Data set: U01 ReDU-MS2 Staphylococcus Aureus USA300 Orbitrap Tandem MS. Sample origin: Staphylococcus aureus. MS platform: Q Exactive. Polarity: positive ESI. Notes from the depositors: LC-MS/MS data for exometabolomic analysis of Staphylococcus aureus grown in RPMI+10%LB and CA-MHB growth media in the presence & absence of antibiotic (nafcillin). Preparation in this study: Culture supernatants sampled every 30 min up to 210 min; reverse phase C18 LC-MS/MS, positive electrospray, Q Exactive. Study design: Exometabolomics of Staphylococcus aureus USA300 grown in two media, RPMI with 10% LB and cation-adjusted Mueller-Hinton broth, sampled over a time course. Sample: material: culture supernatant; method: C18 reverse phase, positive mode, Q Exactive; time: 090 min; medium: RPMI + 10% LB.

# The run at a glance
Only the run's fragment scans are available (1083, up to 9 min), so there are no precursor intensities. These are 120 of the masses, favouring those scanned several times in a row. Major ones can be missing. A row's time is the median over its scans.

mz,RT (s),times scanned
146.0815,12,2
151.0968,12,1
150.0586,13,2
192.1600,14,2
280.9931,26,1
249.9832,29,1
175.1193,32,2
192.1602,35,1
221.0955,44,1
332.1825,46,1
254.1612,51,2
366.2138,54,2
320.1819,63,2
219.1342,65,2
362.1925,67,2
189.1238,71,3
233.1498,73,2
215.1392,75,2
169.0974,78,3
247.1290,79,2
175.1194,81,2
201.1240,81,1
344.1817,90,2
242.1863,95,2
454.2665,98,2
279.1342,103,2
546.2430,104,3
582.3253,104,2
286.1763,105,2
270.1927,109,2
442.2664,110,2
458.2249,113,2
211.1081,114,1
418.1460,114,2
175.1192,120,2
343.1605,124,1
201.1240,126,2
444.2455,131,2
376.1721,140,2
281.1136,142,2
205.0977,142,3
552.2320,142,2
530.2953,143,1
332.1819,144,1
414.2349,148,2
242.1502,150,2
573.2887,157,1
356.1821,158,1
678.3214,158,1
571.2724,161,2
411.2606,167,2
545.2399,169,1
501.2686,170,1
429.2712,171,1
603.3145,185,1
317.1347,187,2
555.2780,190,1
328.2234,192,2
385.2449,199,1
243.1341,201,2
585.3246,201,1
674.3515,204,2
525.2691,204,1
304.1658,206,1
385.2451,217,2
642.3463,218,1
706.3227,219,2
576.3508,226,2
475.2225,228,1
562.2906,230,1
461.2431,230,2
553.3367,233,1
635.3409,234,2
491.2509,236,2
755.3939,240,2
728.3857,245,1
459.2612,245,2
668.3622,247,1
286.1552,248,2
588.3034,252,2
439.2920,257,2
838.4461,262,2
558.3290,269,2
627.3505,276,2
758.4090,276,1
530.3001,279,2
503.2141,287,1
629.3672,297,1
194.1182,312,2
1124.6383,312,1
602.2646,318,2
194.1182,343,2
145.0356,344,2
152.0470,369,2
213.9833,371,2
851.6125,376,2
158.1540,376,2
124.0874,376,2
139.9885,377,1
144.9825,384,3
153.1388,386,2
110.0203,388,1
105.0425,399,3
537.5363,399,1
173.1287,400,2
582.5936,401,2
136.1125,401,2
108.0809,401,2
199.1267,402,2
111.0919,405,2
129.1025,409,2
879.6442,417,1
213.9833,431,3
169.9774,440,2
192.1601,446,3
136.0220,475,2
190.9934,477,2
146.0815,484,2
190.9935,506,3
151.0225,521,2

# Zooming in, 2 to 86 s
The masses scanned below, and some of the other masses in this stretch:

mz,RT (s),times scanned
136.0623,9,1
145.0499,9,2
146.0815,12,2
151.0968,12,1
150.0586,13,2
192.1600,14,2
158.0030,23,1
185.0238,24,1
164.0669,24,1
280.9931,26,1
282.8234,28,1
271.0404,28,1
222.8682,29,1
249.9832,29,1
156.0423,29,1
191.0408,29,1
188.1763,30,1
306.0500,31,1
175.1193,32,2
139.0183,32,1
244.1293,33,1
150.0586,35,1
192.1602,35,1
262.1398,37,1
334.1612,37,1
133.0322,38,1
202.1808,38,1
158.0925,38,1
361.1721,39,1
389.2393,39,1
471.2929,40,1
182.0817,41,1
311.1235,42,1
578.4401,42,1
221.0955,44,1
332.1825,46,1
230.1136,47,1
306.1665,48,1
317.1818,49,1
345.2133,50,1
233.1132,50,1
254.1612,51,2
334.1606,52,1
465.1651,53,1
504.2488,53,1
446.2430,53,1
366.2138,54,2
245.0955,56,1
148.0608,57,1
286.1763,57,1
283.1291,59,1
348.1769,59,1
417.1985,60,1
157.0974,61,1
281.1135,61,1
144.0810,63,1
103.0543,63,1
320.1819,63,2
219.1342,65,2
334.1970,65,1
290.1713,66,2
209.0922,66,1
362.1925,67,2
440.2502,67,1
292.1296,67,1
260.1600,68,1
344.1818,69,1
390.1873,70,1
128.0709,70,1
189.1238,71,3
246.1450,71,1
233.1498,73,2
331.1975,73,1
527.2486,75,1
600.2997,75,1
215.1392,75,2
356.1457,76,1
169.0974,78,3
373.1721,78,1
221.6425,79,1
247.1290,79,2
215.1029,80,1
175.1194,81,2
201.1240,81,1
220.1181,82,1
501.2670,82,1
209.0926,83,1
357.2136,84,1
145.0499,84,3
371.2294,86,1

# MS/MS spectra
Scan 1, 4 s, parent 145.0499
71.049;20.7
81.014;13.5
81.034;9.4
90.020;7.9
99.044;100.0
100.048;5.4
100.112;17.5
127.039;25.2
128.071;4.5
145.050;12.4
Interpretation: Ion formula C6H9O4+; adduct and structure open.
Peak assignments: 71.049 = C4H7O+ loss of C2H2O3; 81.034 = C5H5O+ loss of CH2O2 + H2O; 99.044 = C5H7O2+ loss of CH2O2; 127.039 = C6H7O3+ loss of H2O; 145.050 = C6H9O4+ (precursor)

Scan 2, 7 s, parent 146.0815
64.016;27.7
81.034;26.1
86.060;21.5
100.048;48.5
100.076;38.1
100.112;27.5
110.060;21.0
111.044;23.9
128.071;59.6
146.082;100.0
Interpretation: Ion formula C6H12NO3+; adduct and structure open.
Ranked candidates for C6H11NO3 [M+H]+: 4-amino-5-hydroxy-6-methyloxan-2-one, CC1OC(=O)CC(N)C1O, p=10%; 4-amino-5-oxohexanoic acid, CC(=O)C(N)CCC(=O)O, p=3%; none of these, p=87%
Peak assignments: 81.034 = C5H5O+; 86.060 = C4H8NO+ loss of C2H4O2; 100.076 = C5H10NO+ loss of CH2O2; 110.060 = C6H8NO+ loss of 2 H2O; 111.044 = C6H7O2+ loss of H2O + NH3; 128.071 = C6H10NO2+ loss of H2O; 146.082 = C6H12NO3+ (precursor)

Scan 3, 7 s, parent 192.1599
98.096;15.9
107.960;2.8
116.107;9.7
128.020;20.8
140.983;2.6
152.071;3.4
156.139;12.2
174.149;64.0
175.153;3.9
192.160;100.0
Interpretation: Best structure, with high confidence: Triisopropanolamine, CC(O)CN(CC(C)O)CC(C)O (C9H21NO3, [M+H]+). Likely class: Organonitrogen compounds.
Ranked candidates for C9H21NO3 [M+H]+: Triisopropanolamine, CC(O)CN(CC(C)O)CC(C)O, p=90%; none of these, p=10%
Peak assignments: 98.096 = C6H12N+; 116.107 = C6H14NO+ loss of C3H8O2; 156.139 = C9H18NO+ loss of 2 H2O; 174.149 = C9H20NO2+ loss of H2O; 192.160 = C9H22NO3+ (precursor)

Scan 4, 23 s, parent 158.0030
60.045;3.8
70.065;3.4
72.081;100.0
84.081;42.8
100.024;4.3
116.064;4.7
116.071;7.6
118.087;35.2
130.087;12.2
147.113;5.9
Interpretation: No annotation.

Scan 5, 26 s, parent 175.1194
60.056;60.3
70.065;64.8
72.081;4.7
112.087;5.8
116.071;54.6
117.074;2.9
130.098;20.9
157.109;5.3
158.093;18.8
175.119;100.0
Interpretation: [M+H]+, C6H14N4O2, N=C(N)NCCCC(N)C(=O)O, Arginine [level 2].
Peak assignments: 70.065 = C4H8N+; 72.081 = C4H10N+; 112.087 = C5H10N3+ loss of CH5NO2; 116.071 = C5H10NO2+ loss of CH5N3; 130.098 = C5H12N3O+ loss of CH3NO; 157.109 = C6H13N4O+ loss of H2O; 158.093 = C6H12N3O2+ loss of NH3; 175.119 = C6H15N4O2+ (precursor)

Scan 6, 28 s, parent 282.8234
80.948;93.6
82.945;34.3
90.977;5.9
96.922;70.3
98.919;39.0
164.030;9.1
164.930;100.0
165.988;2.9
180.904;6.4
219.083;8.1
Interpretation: Likely inorganic or metal-containing ion.

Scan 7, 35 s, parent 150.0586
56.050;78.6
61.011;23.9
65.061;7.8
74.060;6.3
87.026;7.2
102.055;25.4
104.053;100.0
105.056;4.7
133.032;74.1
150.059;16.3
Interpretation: [M+H]+ of Methionine (C5H11NO2S); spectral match. CSCCC(N)C(=O)O.
Peak assignments: 56.050 = C3H6N+ loss of C2H6O2S; 61.011 = C2H5S+ loss of C3H7NO2; 74.060 = C3H8NO+ loss of C2H4OS; 87.026 = C4H7S+ loss of CH5NO2; 102.055 = C4H8NO2+ loss of CH4S; 104.053 = C4H10NS+ loss of CH2O2; 133.032 = C5H9O2S+ loss of NH3; 150.059 = C5H12NO2S+ (precursor)

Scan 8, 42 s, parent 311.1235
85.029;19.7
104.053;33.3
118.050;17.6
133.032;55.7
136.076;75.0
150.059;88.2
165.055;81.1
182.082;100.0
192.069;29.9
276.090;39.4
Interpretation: Losses from the precursor: C5H7NO3 to 182.082. Small ions: 136.076 C8H10NO+, 118.050 C4H8NO3+, 85.029 C4H5O2+. Possible markers: 136.076 (tyrosine immonium).

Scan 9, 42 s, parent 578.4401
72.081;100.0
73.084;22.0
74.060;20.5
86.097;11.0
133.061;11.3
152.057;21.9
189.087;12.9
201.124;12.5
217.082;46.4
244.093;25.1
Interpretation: Small ions: 86.097 C5H12N+, 74.060 C3H8NO+, 72.081 C4H10N+.

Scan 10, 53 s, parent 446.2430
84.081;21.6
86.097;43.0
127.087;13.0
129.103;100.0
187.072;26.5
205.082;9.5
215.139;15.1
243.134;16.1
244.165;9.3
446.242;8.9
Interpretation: Ion formula probably C19H36N5O5S+.
Peak assignments: 84.081 = C5H10N+; 86.097 = C5H12N+; 127.087 = C6H11N2O+; 129.103 = C6H13N2O+; 187.072 = C7H11N2O4+; 205.082 = C7H13N2O5+; 215.139 = C10H19N2O3+; 243.134 = C11H19N2O4+; 244.165 = C11H22N3O3+; 446.242 = C19H36N5O5S+ (precursor)

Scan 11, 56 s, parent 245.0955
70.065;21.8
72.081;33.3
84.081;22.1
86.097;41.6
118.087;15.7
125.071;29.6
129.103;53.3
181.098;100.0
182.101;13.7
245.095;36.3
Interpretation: Likely formula C10H16N2O3S ([M+H]+, ion C10H17N2O3S+).
Ranked candidates for C10H16N2O3S [M+H]+: Cyclo(L-Pro-OMet), C[S+]([O-])CCC1NC(=O)C2CCCN2C1=O, p=32%; none of these, p=68%
Peak assignments: 70.065 = C4H8N+; 72.081 = C4H10N+; 84.081 = C5H10N+; 86.097 = C5H12N+; 118.087 = C5H12NO2+; 125.071 = C6H9N2O+; 129.103 = C6H13N2O+; 181.098 = C9H13N2O2+ loss of CH4OS; 245.095 = C10H17N2O3S+ (precursor)

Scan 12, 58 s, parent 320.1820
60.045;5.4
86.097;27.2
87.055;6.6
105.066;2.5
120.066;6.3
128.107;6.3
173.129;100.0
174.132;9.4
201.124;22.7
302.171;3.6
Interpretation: Likely formula C13H25N3O6 ([M+H]+, ion C13H26N3O6+).
Ranked candidates for C13H25N3O6 [M+H]+: Ser-Ile-Thr, CCC(C)C(NC(=O)C(N)CO)C(=O)NC(C(=O)O)C(C)O, p=43%; Ser-Leu-Thr, CC(C)CC(NC(=O)C(N)CO)C(=O)NC(C(=O)O)C(C)O, p=7%; none of these, p=50%
Peak assignments: 60.045 = C2H6NO+; 86.097 = C5H12N+; 87.055 = C3H7N2O+; 120.066 = C4H10NO3+; 128.107 = C7H14NO+; 173.129 = C8H17N2O2+; 201.124 = C9H17N2O3+

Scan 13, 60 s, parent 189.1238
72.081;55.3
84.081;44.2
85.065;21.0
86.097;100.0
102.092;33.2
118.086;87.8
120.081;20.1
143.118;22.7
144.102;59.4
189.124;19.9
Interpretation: Likely formula C8H16N2O3 ([M+H]+, ion C8H17N2O3+). Likely class: Carboxylic acids and derivatives.
Peak assignments: 72.081 = C4H10N+; 84.081 = C5H10N+; 85.065 = C5H9O+; 86.097 = C5H12N+; 102.092 = C5H12NO+ loss of C3H5NO2; 118.086 = C5H12NO2+ loss of C3H5NO; 143.118 = C7H15N2O+ loss of CH2O2; 144.102 = C7H14NO2+ loss of CH3NO; 189.124 = C8H17N2O3+ (precursor)

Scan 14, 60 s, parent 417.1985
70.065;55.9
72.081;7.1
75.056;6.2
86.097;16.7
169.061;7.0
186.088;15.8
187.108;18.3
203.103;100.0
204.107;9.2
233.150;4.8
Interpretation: Likely formula C17H28N4O8 ([M+H]+, ion C17H29N4O8+).
Ranked candidates for C17H28N4O8 [M+H]+: CC(C)C(NC(=O)C(N)CC(=O)O)C(=O)N1CCCC1C(=O)NC(CO)C(=O)O (in silico), p=16%; none of these, p=84%
Peak assignments: 70.065 = C4H8N+; 72.081 = C4H10N+; 75.056 = C2H7N2O+; 86.097 = C5H12N+; 169.061 = C7H9N2O3+; 186.088 = C7H12N3O3+; 187.108 = C8H15N2O3+; 203.103 = C8H15N2O4+; 233.150 = C10H21N2O4+

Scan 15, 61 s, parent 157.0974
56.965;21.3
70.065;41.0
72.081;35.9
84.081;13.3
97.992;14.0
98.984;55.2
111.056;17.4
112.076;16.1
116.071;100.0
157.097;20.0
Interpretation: Ion formula C7H13N2O2+; adduct and structure open.
Peak assignments: 70.065 = C4H8N+ loss of C3H5NO2; 72.081 = C4H10N+ loss of C3H3NO2; 84.081 = C5H10N+ loss of C2H3NO2; 111.056 = C5H7N2O+ loss of C2H6O; 112.076 = C6H10NO+ loss of CH3NO; 116.071 = C5H10NO2+ loss of C2H3N; 157.097 = C7H13N2O2+ (precursor)

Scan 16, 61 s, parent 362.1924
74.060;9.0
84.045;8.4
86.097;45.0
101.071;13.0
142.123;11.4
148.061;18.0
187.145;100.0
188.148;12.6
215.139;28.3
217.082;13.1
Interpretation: Likely formula C15H27N3O7 ([M+H]+, ion C15H28N3O7+).
Ranked candidates for C15H27N3O7 [M+H]+: Leu-Thr-Glu, CC(C)CC(N)C(=O)NC(C(=O)NC(CCC(=O)O)C(=O)O)C(C)O, p=12%; Ile-Thr-Glu, CCC(C)C(N)C(=O)NC(C(=O)NC(CCC(=O)O)C(=O)O)C(C)O, p=9%; none of these, p=79%
Peak assignments: 74.060 = C3H8NO+; 84.045 = C4H6NO+; 86.097 = C5H12N+; 101.071 = C4H9N2O+; 142.123 = C8H16NO+; 148.061 = C5H10NO4+; 187.145 = C9H19N2O2+; 215.139 = C10H19N2O3+; 217.082 = C8H13N2O5+

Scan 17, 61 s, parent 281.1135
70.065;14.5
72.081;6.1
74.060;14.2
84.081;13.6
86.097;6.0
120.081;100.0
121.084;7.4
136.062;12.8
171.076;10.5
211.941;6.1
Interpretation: [M+H]+ of C13H16N2O5; a weak lead is H-phe-asp-oh, NC(Cc1ccccc1)C(=O)NC(CC(=O)O)C(=O)O or something close to it.
Peak assignments: 70.065 = C4H8N+; 72.081 = C4H10N+; 74.060 = C3H8NO+; 84.081 = C5H10N+; 86.097 = C5H12N+; 120.081 = C8H10N+; 171.076 = C7H11N2O3+

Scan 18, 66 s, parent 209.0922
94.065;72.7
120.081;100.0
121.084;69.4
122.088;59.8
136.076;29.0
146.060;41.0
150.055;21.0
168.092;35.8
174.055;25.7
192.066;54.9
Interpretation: Best structure, with high confidence: Kynurenine, Nc1ccccc1C(=O)CC(N)C(=O)O (C10H12N2O3, [M+H]+).
Ranked candidates for C10H12N2O3 [M+H]+: Kynurenine, Nc1ccccc1C(=O)CC(N)C(=O)O, p=94%; none of these, p=6%
Peak assignments: 94.065 = C6H8N+; 120.081 = C8H10N+ loss of C2H3NO3; 136.076 = C8H10NO+ loss of C2H3NO2; 146.060 = C9H8NO+ loss of CH5NO2; 150.055 = C8H8NO2+ loss of C2H5NO; 174.055 = C10H8NO2+ loss of H2O + NH3; 192.066 = C10H10NO3+ loss of NH3

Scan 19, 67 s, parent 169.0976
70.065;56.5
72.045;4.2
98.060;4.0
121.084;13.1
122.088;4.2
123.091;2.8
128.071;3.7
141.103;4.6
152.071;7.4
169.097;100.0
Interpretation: Ion formula C8H13N2O2+; adduct and structure open.
Ranked candidates: N-prop-2-enoylpyrrolidine-2-carboxamide, C=CC(=O)NC(=O)C1CCCN1 as [M+H]+, p=27%; Cyclo(-Ala-Pro), CC1N=C(O)C2CCCN2C1=O as [M+H]+, p=13%; Alanyl-proline, CC(N)C(=O)N1CCCC1C(=O)O as [M+H-H2O]+, p=6%; none of these, p=54%
Peak assignments: 70.065 = C4H8N+ loss of C4H5NO2; 72.045 = C3H6NO+ loss of C5H7NO; 98.060 = C5H8NO+ loss of C3H5NO; 128.071 = C6H10NO2+ loss of C2H3N; 141.103 = C7H13N2O+ loss of CO; 152.071 = C8H10NO2+ loss of NH3; 169.097 = C8H13N2O2+ (precursor)

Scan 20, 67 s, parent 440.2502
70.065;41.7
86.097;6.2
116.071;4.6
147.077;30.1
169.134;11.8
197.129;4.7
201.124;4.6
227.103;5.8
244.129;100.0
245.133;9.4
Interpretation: Likely formula C20H33N5O6 ([M+H]+, ion C20H34N5O6+). Likely class: Polypeptides.
Ranked candidates for C20H33N5O6 [M+H]+: CC(C)C(NC(=O)C1CCCN1)C(=O)N1CCCC1C(=O)NC(CCC(N)=O)C(=O)O (in silico), p=22%; none of these, p=78%
Peak assignments: 70.065 = C4H8N+; 86.097 = C5H12N+; 116.071 = C5H10NO2+; 147.077 = C5H11N2O3+; 169.134 = C9H17N2O+; 197.129 = C10H17N2O2+; 201.124 = C9H17N2O3+; 227.103 = C10H15N2O4+; 244.129 = C10H18N3O4+

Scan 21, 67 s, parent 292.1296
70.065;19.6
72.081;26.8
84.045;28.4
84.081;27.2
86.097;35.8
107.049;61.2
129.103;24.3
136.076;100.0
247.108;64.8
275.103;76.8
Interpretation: Ion formula C14H18N3O4+; adduct and structure open. Likely class: Carboxylic acids and derivatives.
Ranked candidates for C14H17N3O4 [M+H]+: NC(=O)CCC1NC(=O)C(Cc2ccc(O)cc2)NC1=O (in silico), p=12%; none of these, p=88%
Peak assignments: 70.065 = C4H8N+; 72.081 = C4H10N+; 84.045 = C4H6NO+; 84.081 = C5H10N+; 86.097 = C5H12N+; 107.049 = C7H7O+; 129.103 = C6H13N2O+; 136.076 = C8H10NO+; 247.108 = C13H15N2O3+ loss of CH3NO; 275.103 = C14H15N2O4+ loss of NH3

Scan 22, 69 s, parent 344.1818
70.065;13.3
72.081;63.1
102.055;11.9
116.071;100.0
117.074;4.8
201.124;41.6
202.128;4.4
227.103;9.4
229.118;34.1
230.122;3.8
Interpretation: Likely formula C15H25N3O6 ([M+H]+, ion C15H26N3O6+). Likely class: Carboxylic acids and derivatives.
Ranked candidates for C15H25N3O6 [M+H]+: Val-Glu-Pro, CC(C)C(N)C(=O)NC(CCC(=O)O)C(=O)N1CCCC1C(=O)O, p=38%; Glu-Val-Pro, CC(C)C(NC(=O)C(N)CCC(=O)O)C(=O)N1CCCC1C(=O)O, p=11%; none of these, p=51%
Peak assignments: 70.065 = C4H8N+; 72.081 = C4H10N+; 102.055 = C4H8NO2+; 116.071 = C5H10NO2+; 201.124 = C9H17N2O3+; 227.103 = C10H15N2O4+; 229.118 = C10H17N2O4+

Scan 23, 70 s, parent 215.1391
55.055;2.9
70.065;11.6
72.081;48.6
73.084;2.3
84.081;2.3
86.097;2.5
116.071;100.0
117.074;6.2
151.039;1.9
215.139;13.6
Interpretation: Putatively Valylproline (C10H18N2O3, [M+H]+): CC(C)C(N)C(=O)N1CCCC1C(=O)O.
Peak assignments: 55.055 = C4H7+; 70.065 = C4H8N+ pyrrolinium (proline/pyrrolidine immonium); 72.081 = C4H10N+ valine immonium; 84.081 = C5H10N+; 86.097 = C5H12N+; 116.071 = C5H10NO2+ loss of C5H9NO; 215.139 = C10H19N2O3+ (precursor)

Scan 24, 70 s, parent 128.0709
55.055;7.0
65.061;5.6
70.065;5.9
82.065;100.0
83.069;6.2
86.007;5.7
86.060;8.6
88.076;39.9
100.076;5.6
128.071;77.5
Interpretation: Likely formula C6H9NO2 ([M+H]+, ion C6H10NO2+).
Ranked candidates for C6H9NO2 [M+H]+: 2,3,4,5-tetrahydropyridine-2-carboxylic acid, O=C(O)C1CCCC=N1, p=5%; 4-methyl-2,3-dihydro-1H-pyrrole-2-carboxylic acid, CC1=CNC(C(=O)O)C1, p=5%; none of these, p=90%
Peak assignments: 55.055 = C4H7+ loss of C2H3NO2; 70.065 = C4H8N+ loss of C2H2O2; 82.065 = C5H8N+ loss of CH2O2; 86.060 = C4H8NO+ loss of C2H2O; 100.076 = C5H10NO+ loss of CO; 128.071 = C6H10NO2+ (precursor)

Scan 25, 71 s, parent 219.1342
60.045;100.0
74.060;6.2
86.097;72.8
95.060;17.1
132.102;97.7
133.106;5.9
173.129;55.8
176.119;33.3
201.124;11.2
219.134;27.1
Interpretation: Level 2: Serylleucine | C9H18N2O4 | [M+H]+ | CC(C)CC(NC(=O)C(N)CO)C(=O)O The isomer Ser-Ile (CCC(C)C(NC(=O)C(N)CO)C(=O)O) fits about as well.
Peak assignments: 60.045 = C2H6NO+; 74.060 = C3H8NO+; 86.097 = C5H12N+; 132.102 = C6H14NO2+ loss of C3H5NO2; 173.129 = C8H17N2O2+ loss of CH2O2; 201.124 = C9H17N2O3+ loss of H2O; 219.134 = C9H19N2O4+ (precursor)

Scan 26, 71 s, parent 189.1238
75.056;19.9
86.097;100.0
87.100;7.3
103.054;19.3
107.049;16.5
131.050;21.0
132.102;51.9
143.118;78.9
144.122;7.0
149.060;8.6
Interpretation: Likely formula C8H16N2O3 ([M+H]+, ion C8H17N2O3+).
Peak assignments: 75.056 = C2H7N2O+; 86.097 = C5H12N+; 107.049 = C7H7O+; 132.102 = C6H14NO2+ loss of C2H3NO; 143.118 = C7H15N2O+ loss of CH2O2

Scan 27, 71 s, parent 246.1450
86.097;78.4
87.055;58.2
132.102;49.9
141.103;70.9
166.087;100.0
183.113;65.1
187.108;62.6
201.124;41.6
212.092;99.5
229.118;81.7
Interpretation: Likely formula C10H19N3O4 ([M+H]+, ion C10H20N3O4+).
Ranked candidates for C10H19N3O4 [M+H]+: Asparaginyl-Isoleucine, CCC(C)C(NC(=O)C(N)CC(N)=O)C(=O)O, p=18%; Asn-Leu, CC(C)CC(NC(=O)C(N)CC(N)=O)C(=O)O, p=4%; none of these, p=78%
Peak assignments: 86.097 = C5H12N+; 87.055 = C3H7N2O+; 132.102 = C6H14NO2+; 141.103 = C7H13N2O+; 166.087 = C9H12NO2+; 183.113 = C9H15N2O2+ loss of CH5NO2; 187.108 = C8H15N2O3+ loss of C2H5NO; 201.124 = C9H17N2O3+ loss of CH3NO; 229.118 = C10H17N2O4+ loss of NH3

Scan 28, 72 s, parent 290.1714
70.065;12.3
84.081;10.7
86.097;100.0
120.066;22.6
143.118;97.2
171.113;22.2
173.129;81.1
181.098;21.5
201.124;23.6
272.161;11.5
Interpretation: Likely formula C12H23N3O5 ([M+H]+, ion C12H24N3O5+).
Ranked candidates for C12H23N3O5 [M+H]+: Leu-Ser-Ala, CC(C)CC(N)C(=O)NC(CO)C(=O)NC(C)C(=O)O, p=8%; Ser-Leu-Ala, CC(C)CC(NC(=O)C(N)CO)C(=O)NC(C)C(=O)O, p=7%; Gly-Leu-Thr, CC(C)CC(NC(=O)CN)C(=O)NC(C(=O)O)C(C)O, p=6%; none of these, p=79%
Peak assignments: 70.065 = C4H8N+; 84.081 = C5H10N+; 86.097 = C5H12N+; 120.066 = C4H10NO3+; 143.118 = C7H15N2O+; 171.113 = C8H15N2O2+; 173.129 = C8H17N2O2+; 181.098 = C9H13N2O2+; 201.124 = C9H17N2O3+ loss of C3H7NO2; 272.161 = C12H22N3O4+ loss of H2O

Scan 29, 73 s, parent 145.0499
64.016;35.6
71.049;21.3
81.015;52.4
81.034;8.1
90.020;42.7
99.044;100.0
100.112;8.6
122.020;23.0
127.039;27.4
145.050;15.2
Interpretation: Ion formula C6H9O4+; adduct and structure open.
Peak assignments: 71.049 = C4H7O+ loss of C2H2O3; 81.034 = C5H5O+ loss of CH2O2 + H2O; 99.044 = C5H7O2+ loss of CH2O2; 127.039 = C6H7O3+ loss of H2O; 145.050 = C6H9O4+ (precursor)

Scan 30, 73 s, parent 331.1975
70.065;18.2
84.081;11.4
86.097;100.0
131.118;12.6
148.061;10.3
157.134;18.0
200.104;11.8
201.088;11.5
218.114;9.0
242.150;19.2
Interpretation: [M+H]+ of C14H26N4O5; a weak lead is Leu-Gln-Ala, CC(C)CC(N)C(=O)NC(CCC(N)=O)C(=O)NC(C)C(=O)O or something close to it.
Peak assignments: 70.065 = C4H8N+; 84.081 = C5H10N+; 86.097 = C5H12N+; 131.118 = C6H15N2O+; 148.061 = C5H10NO4+; 157.134 = C8H17N2O+; 200.104 = C8H14N3O3+; 201.088 = C8H13N2O4+; 218.114 = C8H16N3O4+; 242.150 = C11H20N3O3+ loss of C3H7NO2

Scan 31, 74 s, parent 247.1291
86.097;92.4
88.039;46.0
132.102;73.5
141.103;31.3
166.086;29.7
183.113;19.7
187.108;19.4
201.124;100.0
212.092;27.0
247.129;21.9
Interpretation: [M+H]+ of aspartylleucine (C10H18N2O5); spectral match. CC(C)CC(NC(=O)C(N)CC(=O)O)C(=O)O No standard was run, so an isomer is possible.
Peak assignments: 86.097 = C5H12N+; 88.039 = C3H6NO2+; 132.102 = C6H14NO2+; 141.103 = C7H13N2O+; 166.086 = C9H12NO2+; 183.113 = C9H15N2O2+ loss of CH2O2 + H2O; 187.108 = C8H15N2O3+ loss of C2H4O2; 201.124 = C9H17N2O3+ loss of CH2O2; 212.092 = C10H14NO4+ loss of H2O + NH3; 247.129 = C10H19N2O5+ (precursor)

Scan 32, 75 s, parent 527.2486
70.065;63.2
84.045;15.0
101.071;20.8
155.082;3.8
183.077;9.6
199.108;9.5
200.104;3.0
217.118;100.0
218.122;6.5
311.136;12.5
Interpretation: Likely formula C22H34N6O9 ([M+H]+, ion C22H35N6O9+). Likely class: Polypeptides.
Ranked candidates for C22H34N6O9 [M+H]+: CC(NC(=O)C1CCC(=O)N1)C(=O)NC(CCC(N)=O)C(=O)N1CCCC1C(=O)NC(C(=O)O)C(C)O (in silico), p=15%; none of these, p=85%
Peak assignments: 70.065 = C4H8N+; 84.045 = C4H6NO+; 101.071 = C4H9N2O+; 183.077 = C8H11N2O3+; 199.108 = C9H15N2O3+; 217.118 = C9H17N2O4+; 311.136 = C13H19N4O5+

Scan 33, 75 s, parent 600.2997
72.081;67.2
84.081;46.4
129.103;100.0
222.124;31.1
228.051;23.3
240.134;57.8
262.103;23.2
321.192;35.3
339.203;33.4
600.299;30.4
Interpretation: Likely formula C25H41N7O10 ([M+H]+, ion C25H42N7O10+).
Ranked candidates for C25H41N7O10 [M+H]+: CC(C)C(NC(=O)C(CCCCN)NC(=O)C1CCC(=O)N1)C(=O)NC(CC(N)=O)C(=O)NC(CCC(=O)O)C(=O)O (in silico), p=18%; none of these, p=82%
Peak assignments: 72.081 = C4H10N+; 84.081 = C5H10N+; 129.103 = C6H13N2O+; 222.124 = C11H16N3O2+; 228.051 = C9H10NO6+; 240.134 = C11H18N3O3+; 262.103 = C9H16N3O6+; 600.299 = C25H42N7O10+ (precursor)

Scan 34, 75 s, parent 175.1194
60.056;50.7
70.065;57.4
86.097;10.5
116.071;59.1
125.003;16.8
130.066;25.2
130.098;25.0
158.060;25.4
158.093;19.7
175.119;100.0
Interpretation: Level 3: C6H14N4O2 | [M+H]+ | Arginine or isomer | N=C(N)NCCCC(N)C(=O)O.
Peak assignments: 70.065 = C4H8N+; 116.071 = C5H10NO2+ loss of CH5N3; 130.098 = C5H12N3O+ loss of CH3NO; 158.093 = C6H12N3O2+ loss of NH3; 175.119 = C6H15N4O2+ (precursor)

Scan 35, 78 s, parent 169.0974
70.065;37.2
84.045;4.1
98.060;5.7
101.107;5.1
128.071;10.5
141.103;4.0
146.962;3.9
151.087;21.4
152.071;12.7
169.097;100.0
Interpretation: Ion formula C8H13N2O2+; adduct and structure open.
Ranked candidates: N-prop-2-enoylpyrrolidine-2-carboxamide, C=CC(=O)NC(=O)C1CCCN1 as [M+H]+, p=27%; Cyclo(-Ala-Pro), CC1N=C(O)C2CCCN2C1=O as [M+H]+, p=13%; Alanyl-proline, CC(N)C(=O)N1CCCC1C(=O)O as [M+H-H2O]+, p=6%; none of these, p=54%
Peak assignments: 70.065 = C4H8N+ loss of C4H5NO2; 84.045 = C4H6NO+ loss of C4H7NO; 98.060 = C5H8NO+ loss of C3H5NO; 128.071 = C6H10NO2+ loss of C2H3N; 141.103 = C7H13N2O+ loss of CO; 151.087 = C8H11N2O+ loss of H2O; 152.071 = C8H10NO2+ loss of NH3; 169.097 = C8H13N2O2+ (precursor)

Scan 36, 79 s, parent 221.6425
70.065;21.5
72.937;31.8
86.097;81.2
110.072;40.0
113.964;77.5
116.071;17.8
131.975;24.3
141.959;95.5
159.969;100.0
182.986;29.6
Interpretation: Not annotated.

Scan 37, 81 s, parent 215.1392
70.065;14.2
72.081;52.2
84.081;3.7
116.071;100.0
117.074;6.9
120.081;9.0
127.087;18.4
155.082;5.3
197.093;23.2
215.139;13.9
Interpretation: Formula C10H18N2O3, ion [M+H]+. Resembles Valylproline (CC(C)C(N)C(=O)N1CCCC1C(=O)O) but not peak for peak; possibly an isomer.
Peak assignments: 70.065 = C4H8N+; 72.081 = C4H10N+; 84.081 = C5H10N+; 116.071 = C5H10NO2+ loss of C5H9NO; 127.087 = C6H11N2O+ loss of C4H8O2; 215.139 = C10H19N2O3+ (precursor)

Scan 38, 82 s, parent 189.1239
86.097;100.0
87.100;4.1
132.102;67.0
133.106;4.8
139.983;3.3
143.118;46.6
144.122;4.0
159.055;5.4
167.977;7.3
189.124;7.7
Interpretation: Ion formula C8H17N2O3+; adduct and structure open.
Peak assignments: 86.097 = C5H12N+; 132.102 = C6H14NO2+ loss of C2H3NO; 143.118 = C7H15N2O+ loss of CH2O2; 189.124 = C8H17N2O3+ (precursor)

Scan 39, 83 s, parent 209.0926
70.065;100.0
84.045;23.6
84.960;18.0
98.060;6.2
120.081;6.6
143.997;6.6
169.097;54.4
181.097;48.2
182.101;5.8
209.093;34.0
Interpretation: Ion formula C10H13N2O3+; adduct and structure open.
Ranked candidates: 1,7-diazatricyclo[7.3.0.03,7]dodecane-2,6,8-trione, O=C1C2CCC(=O)N2C(=O)C2CCCN12 as [M+H]+, p=24%; Cyclo(Pro-Glu), O=C(O)CCC1NC(=O)C2CCCN2C1=O as [M+H-H2O]+, p=6%; PyroGlu-Pro, O=C1CCC(C(=O)N2CCCC2C(=O)O)N1 as [M+H-H2O]+, p=3%; none of these, p=67%
Peak assignments: 70.065 = C4H8N+; 84.045 = C4H6NO+; 98.060 = C5H8NO+; 120.081 = C8H10N+ loss of C2H3NO3; 181.097 = C9H13N2O2+ loss of CO; 209.093 = C10H13N2O3+ (precursor)

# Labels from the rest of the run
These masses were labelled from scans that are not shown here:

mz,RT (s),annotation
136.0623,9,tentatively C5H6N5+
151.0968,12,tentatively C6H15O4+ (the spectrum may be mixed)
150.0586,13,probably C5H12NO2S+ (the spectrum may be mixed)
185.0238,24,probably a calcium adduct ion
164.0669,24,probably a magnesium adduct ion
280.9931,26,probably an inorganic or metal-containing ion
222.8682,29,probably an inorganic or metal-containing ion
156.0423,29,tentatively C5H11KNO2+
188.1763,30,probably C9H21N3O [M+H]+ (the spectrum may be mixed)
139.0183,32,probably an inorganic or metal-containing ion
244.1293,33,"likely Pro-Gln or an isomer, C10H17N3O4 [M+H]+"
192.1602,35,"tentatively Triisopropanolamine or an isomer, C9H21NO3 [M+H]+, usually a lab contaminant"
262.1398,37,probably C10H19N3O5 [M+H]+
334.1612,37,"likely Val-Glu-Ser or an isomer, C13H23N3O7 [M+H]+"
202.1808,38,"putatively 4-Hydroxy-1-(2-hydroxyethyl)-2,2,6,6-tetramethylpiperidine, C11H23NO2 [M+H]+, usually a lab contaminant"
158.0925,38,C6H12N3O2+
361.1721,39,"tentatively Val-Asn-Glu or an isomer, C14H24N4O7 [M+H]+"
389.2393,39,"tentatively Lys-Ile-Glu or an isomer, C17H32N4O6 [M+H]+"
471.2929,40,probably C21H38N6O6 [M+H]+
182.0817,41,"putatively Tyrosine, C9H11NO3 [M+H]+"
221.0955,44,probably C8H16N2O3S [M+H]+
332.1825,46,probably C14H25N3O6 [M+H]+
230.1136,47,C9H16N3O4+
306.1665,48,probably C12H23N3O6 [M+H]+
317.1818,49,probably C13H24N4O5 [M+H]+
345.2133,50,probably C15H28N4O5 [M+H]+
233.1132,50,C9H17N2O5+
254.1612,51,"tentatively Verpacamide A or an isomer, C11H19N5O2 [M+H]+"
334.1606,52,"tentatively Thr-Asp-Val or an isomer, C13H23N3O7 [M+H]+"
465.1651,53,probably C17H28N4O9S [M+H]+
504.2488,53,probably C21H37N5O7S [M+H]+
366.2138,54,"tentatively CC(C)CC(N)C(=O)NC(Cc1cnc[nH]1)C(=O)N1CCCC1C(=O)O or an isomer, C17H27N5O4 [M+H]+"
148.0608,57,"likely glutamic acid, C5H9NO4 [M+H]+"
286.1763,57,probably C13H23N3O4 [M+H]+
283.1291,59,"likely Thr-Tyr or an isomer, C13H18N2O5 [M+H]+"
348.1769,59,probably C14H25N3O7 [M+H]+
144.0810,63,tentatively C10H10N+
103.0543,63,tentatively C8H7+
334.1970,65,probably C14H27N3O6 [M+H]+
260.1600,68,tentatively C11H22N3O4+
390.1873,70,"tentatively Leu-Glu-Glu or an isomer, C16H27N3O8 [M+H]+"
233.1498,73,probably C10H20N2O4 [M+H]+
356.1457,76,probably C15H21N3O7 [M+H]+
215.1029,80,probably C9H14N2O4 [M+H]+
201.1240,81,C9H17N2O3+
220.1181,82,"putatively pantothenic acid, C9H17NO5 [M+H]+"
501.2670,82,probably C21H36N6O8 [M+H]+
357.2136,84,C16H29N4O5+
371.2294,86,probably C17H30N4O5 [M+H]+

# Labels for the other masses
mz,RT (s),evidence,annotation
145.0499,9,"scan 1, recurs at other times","C6H9O4+ (perhaps background, or a peak's tail)"
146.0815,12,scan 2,C6H12NO3+
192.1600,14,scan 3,"Triisopropanolamine, C9H21NO3 [M+H]+, usually a lab contaminant"
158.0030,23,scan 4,unknown
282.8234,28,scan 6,probably an inorganic or metal-containing ion
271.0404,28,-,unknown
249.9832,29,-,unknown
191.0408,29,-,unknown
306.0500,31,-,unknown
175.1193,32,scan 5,"putatively Arginine, C6H14N4O2 [M+H]+"
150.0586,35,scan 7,"putatively Methionine, C5H11NO2S [M+H]+"
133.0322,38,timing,probably [M+H-NH3]+ of the molecule that gives 150.0586 (putatively Methionine)
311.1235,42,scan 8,unknown
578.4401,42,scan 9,unknown
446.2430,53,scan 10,tentatively C19H36N5O5S+
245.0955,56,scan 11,probably C10H16N2O3S [M+H]+
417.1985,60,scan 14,probably C17H28N4O8 [M+H]+
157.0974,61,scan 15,C7H13N2O2+
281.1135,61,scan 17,"tentatively H-phe-asp-oh or an isomer, C13H16N2O5 [M+H]+"
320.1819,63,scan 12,probably C13H25N3O6 [M+H]+
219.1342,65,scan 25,"putatively Serylleucine or an isomer, C9H18N2O4 [M+H]+"
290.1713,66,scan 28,probably C12H23N3O5 [M+H]+
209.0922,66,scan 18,"Kynurenine, C10H12N2O3 [M+H]+"
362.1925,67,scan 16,probably C15H27N3O7 [M+H]+
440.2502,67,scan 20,probably C20H33N5O6 [M+H]+
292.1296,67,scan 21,C14H18N3O4+
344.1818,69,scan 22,probably C15H25N3O6 [M+H]+
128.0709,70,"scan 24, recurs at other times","probably C6H9NO2 [M+H]+ (perhaps background, or a peak's tail)"
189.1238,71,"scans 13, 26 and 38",probably C8H16N2O3 [M+H]+
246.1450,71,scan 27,probably C10H19N3O4 [M+H]+
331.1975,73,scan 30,"tentatively Leu-Gln-Ala or an isomer, C14H26N4O5 [M+H]+"
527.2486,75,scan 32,probably C22H34N6O9 [M+H]+
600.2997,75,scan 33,probably C25H41N7O10 [M+H]+
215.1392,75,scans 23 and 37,"putatively Valylproline, C10H18N2O3 [M+H]+"
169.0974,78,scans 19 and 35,C8H13N2O2+
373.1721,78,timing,probably [M+NH4]+ of the molecule that gives 356.1457 (C15H21N3O7)
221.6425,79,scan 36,unknown
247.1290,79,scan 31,"putatively aspartylleucine or an isomer, C10H18N2O5 [M+H]+"
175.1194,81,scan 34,"tentatively Arginine or an isomer, C6H14N4O2 [M+H]+"
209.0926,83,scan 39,C10H13N2O3+
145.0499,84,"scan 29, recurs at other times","C6H9O4+ (perhaps background, or a peak's tail)"

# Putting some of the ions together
- At 35 s, 2 masses probably come from one molecule, putatively Methionine (C5H11NO2S): 150.0586 [M+H]+ and 133.0322 [M+H-NH3]+.
- At 76 s, 2 masses probably come from one molecule, C15H21N3O7: 356.1457 [M+H]+ and 373.1721 [M+NH4]+.